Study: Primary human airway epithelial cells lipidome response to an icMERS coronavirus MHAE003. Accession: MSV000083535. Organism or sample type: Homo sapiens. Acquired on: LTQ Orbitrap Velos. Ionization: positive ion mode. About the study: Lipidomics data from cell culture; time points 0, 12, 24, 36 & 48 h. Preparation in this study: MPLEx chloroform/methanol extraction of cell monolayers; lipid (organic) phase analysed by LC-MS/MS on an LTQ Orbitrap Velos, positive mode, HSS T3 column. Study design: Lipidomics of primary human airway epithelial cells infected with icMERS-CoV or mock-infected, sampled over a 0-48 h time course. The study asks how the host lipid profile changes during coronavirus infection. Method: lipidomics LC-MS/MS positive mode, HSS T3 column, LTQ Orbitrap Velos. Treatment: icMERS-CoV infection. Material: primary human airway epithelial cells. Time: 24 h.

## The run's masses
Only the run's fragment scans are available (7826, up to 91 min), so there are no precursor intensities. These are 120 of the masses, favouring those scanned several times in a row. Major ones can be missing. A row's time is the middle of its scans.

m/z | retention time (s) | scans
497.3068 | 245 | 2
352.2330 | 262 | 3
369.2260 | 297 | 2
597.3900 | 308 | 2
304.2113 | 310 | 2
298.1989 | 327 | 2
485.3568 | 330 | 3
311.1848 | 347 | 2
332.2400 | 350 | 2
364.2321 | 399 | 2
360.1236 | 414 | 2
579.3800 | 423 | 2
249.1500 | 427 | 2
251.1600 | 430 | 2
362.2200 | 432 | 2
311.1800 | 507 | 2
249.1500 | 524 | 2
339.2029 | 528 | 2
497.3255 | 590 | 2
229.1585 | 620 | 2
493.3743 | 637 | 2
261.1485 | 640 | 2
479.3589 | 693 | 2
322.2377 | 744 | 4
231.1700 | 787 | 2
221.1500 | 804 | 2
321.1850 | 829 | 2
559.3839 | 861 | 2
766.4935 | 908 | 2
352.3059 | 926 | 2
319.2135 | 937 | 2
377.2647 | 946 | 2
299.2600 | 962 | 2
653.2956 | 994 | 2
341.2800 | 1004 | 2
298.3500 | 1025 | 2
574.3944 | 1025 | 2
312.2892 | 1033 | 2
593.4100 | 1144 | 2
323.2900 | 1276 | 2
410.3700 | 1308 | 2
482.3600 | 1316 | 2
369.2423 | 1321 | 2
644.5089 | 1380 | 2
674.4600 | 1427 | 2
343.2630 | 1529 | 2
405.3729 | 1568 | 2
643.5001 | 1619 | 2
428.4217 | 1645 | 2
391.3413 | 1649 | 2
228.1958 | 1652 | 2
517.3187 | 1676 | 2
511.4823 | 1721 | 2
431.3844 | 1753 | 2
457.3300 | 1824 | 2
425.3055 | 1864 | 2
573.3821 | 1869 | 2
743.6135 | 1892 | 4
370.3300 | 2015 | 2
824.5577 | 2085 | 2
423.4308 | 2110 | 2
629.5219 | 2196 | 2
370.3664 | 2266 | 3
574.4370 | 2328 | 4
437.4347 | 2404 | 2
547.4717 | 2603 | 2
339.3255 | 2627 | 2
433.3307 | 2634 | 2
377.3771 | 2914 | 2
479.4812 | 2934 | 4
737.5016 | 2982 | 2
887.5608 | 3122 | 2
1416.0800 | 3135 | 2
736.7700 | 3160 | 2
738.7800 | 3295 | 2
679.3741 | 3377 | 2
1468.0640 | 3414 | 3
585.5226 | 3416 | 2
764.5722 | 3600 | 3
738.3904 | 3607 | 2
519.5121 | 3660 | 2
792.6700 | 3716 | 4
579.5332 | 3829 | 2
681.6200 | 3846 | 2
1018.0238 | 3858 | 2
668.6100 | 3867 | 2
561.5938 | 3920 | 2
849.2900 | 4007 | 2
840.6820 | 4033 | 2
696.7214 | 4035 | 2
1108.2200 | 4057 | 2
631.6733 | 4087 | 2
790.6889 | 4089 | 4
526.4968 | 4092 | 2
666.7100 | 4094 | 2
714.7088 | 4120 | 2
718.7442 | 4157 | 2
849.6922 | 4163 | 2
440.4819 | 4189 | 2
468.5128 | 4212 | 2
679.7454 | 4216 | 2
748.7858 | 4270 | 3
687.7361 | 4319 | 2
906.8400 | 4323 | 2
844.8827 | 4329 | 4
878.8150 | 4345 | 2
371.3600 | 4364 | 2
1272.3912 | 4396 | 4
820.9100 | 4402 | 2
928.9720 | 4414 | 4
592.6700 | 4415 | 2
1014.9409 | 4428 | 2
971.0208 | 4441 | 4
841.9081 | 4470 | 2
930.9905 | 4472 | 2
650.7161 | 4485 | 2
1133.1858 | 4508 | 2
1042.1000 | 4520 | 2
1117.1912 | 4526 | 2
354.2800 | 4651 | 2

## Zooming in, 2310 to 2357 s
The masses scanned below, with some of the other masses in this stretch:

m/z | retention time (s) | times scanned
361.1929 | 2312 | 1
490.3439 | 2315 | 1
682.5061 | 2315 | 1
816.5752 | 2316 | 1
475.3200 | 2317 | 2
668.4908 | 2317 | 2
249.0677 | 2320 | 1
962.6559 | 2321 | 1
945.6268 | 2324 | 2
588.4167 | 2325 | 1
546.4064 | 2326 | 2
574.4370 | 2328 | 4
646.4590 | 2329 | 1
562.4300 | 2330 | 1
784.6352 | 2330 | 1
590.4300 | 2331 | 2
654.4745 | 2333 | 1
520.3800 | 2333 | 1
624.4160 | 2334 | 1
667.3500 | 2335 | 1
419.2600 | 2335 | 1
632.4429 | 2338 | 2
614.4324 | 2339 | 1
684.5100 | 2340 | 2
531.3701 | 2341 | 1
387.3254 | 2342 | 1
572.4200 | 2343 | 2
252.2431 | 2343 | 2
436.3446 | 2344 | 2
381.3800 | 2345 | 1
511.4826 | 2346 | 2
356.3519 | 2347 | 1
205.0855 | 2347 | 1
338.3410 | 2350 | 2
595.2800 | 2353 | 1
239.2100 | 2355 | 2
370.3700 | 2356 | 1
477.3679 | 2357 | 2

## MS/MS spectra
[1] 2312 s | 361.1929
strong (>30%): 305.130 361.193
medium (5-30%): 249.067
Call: Ion C21H30O3P+, likely [M+H]+ of C21H29O3P; structure open. Confidence 0.70. Class: Benzene and substituted derivatives.
Assigned peaks:
- m/z 361.193 C21H30O3P+ (precursor)
- m/z 305.130 C17H22O3P+
- m/z 249.067 C13H14O3P+
Candidates for C21H29O3P [M+H]+, with the chance of each:
- CC(C)(C)c1ccc(OP(C)(=O)Oc2ccc(C(C)(C)C)cc2)cc1 20%
- CC(C)(C)c1ccccc1OP(C)(=O)Oc1ccccc1C(C)(C)C (in silico) 4%
- not listed 76%

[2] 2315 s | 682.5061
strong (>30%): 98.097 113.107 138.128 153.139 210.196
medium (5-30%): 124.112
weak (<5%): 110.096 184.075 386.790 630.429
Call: By mass alone: 153.139 C9H17N2+, 138.128 C9H16N+, 124.112 C8H14N+, 113.107 C6H13N2+, 98.097 C6H12N+.

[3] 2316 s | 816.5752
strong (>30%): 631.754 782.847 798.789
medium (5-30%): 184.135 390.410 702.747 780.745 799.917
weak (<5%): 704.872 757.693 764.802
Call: Tentative composition C44H83NO10P+. A better scan would help confirm this. Some main peaks are unassigned, so the spectrum may be mixed.

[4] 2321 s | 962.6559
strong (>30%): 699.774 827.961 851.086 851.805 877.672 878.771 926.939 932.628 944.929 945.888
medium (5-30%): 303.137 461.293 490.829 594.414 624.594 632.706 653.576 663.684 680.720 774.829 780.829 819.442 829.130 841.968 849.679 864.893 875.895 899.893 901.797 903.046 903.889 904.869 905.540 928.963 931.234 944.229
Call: Tentative composition C58H94NO6P2+. Another ion of the same compound would help confirm this. Some main peaks are unassigned, so the spectrum may be mixed.

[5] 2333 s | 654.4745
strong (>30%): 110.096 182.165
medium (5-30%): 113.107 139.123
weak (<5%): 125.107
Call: By mass alone: 139.123 C8H15N2+, 113.107 C6H13N2+, 110.096 C7H12N+.

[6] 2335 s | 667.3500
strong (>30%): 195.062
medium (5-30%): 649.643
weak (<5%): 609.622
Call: Formula candidates: C29H56NaO15+ 0.09.

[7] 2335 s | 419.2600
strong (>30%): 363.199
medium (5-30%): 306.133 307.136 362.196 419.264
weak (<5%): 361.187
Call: Precursor loses C4H8 to 363.199. Formula candidates: C25H39O3S+ 0.27.

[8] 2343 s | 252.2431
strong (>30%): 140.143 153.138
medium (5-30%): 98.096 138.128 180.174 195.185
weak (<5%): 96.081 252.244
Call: Ion C15H30N3+, likely [M+H]+ of C15H29N3; structure open. Confidence 0.98.
Assigned peaks:
- m/z 252.244 C15H30N3+ (precursor)
- m/z 195.185 C12H23N2+
- m/z 180.174 C12H22N+
- m/z 153.138 C9H17N2+
- m/z 140.143 C9H18N+
- m/z 138.128 C9H16N+
- m/z 98.096 C6H12N+

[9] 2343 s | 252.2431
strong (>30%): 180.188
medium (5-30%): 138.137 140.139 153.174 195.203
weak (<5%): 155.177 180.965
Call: Ion C15H30N3+, likely [M+H]+ of C15H29N3; structure open. A better scan would help confirm this. Confidence 0.71.

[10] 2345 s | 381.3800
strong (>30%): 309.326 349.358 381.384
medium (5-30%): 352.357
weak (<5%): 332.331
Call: Tentative composition C24H49N2O+. Confidence 0.72.
Assigned peaks:
- m/z 381.384 C24H49N2O+ (precursor)
- m/z 352.357 C23H46NO+
- m/z 349.358 C23H45N2+
- m/z 309.326 C20H41N2+

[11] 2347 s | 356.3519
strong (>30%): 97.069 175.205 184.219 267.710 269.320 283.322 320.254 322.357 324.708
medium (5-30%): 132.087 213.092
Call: Ion formula C22H46NO2+; adduct and structure open. Some main peaks are unassigned, so the spectrum may be mixed.

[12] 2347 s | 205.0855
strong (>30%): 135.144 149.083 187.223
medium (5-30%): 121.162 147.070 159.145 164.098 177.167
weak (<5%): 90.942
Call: Tentative composition C12H13O3+. A better scan would help confirm this. Some main peaks are unassigned, so the spectrum may be mixed.

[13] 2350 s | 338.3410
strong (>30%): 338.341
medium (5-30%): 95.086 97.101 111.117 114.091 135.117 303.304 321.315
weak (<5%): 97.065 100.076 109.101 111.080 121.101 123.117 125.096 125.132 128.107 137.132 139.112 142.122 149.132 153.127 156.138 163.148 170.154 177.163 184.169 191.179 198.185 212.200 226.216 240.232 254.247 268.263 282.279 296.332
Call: [M+H]+ of FA 22:1 amide, C22H43NO; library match, given at the level the spectrum supports. Double-bond position and branching are not determined.
Assigned peaks:
- m/z 338.341 C22H44NO+ (precursor)
- m/z 321.315 C22H41O+
- m/z 303.304 C22H39+
- m/z 282.279 C18H36NO+
- m/z 268.263 C17H34NO+
- m/z 254.247 C16H32NO+
- m/z 240.232 C15H30NO+
- m/z 226.216 C14H28NO+
- m/z 212.200 C13H26NO+
- m/z 198.185 C12H24NO+
- m/z 184.169 C11H22NO+
- m/z 177.163 C13H21+
- m/z 170.154 C10H20NO+
- m/z 163.148 C12H19+
- m/z 156.138 C9H18NO+
- m/z 153.127 C10H17O+
- m/z 149.132 C11H17+
- m/z 142.122 C8H16NO+
- m/z 139.112 C9H15O+
- m/z 137.132 C10H17+
- m/z 135.117 C10H15+
- m/z 128.107 C7H14NO+
- m/z 125.132 C9H17+
- m/z 125.096 C8H13O+
- m/z 123.117 C9H15+
- m/z 121.101 C9H13+
- m/z 114.091 C6H12NO+
- m/z 111.117 C8H15+
- m/z 111.080 C7H11O+
- m/z 109.101 C8H13+
- m/z 100.076 C5H10NO+
- m/z 97.101 C7H13+
- m/z 97.065 C6H9O+
- m/z 95.086 C7H11+

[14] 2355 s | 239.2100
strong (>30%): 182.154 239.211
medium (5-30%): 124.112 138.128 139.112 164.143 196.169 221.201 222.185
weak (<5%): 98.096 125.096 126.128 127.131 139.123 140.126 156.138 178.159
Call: Ion C14H27N2O+, likely [M+H]+ of C14H26N2O; structure open. Confidence 0.72.
Assigned peaks:
- m/z 239.211 C14H27N2O+ (precursor)
- m/z 222.185 C14H24NO+
- m/z 221.201 C14H25N2+
- m/z 196.169 C12H22NO+
- m/z 182.154 C11H20NO+
- m/z 178.159 C12H20N+
- m/z 164.143 C11H18N+
- m/z 139.123 C8H15N2+
- m/z 139.112 C9H15O+
- m/z 138.128 C9H16N+
- m/z 126.128 C8H16N+
- m/z 125.096 C8H13O+
- m/z 124.112 C8H14N+
- m/z 98.096 C6H12N+

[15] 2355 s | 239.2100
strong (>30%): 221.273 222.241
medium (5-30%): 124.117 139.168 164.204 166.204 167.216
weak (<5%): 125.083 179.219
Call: Ion formula C14H27N2O+; adduct and structure open. A better scan would help confirm this. Some main peaks are unassigned, so the spectrum may be mixed.

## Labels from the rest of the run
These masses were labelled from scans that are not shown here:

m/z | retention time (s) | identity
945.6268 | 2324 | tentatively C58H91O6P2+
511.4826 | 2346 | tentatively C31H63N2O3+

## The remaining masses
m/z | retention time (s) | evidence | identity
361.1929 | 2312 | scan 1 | probably C21H29O3P [M+H]+
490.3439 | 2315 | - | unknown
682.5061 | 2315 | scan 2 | unknown
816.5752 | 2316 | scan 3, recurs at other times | tentatively C44H83NO10P+ (the spectrum may be mixed) (perhaps background, or a peak's tail)
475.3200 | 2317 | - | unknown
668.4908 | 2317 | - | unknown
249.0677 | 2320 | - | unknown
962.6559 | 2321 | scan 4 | tentatively C58H94NO6P2+ (the spectrum may be mixed)
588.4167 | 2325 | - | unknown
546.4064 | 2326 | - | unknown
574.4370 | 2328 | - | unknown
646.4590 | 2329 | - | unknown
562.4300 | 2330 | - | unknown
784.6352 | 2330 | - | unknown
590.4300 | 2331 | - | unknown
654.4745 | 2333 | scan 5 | unknown
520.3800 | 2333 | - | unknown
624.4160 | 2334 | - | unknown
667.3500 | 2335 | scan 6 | unknown
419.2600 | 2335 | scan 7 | unknown
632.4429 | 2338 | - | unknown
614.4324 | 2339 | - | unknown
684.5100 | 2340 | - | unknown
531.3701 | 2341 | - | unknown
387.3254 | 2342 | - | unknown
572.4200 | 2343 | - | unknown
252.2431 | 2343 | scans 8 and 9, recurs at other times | probably C15H29N3 [M+H]+ (perhaps background, or a peak's tail)
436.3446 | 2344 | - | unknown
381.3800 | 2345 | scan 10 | tentatively C24H49N2O+
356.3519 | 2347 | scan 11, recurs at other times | probably C22H46NO2+ (the spectrum may be mixed) (perhaps background, or a peak's tail)
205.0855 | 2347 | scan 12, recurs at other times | tentatively C12H13O3+ (the spectrum may be mixed) (perhaps background, or a peak's tail)
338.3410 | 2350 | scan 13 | putatively FA 22:1 amide, C22H43NO [M+H]+, usually a lab contaminant
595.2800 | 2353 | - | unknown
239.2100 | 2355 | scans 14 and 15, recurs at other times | probably C14H26N2O [M+H]+ (perhaps background, or a peak's tail)
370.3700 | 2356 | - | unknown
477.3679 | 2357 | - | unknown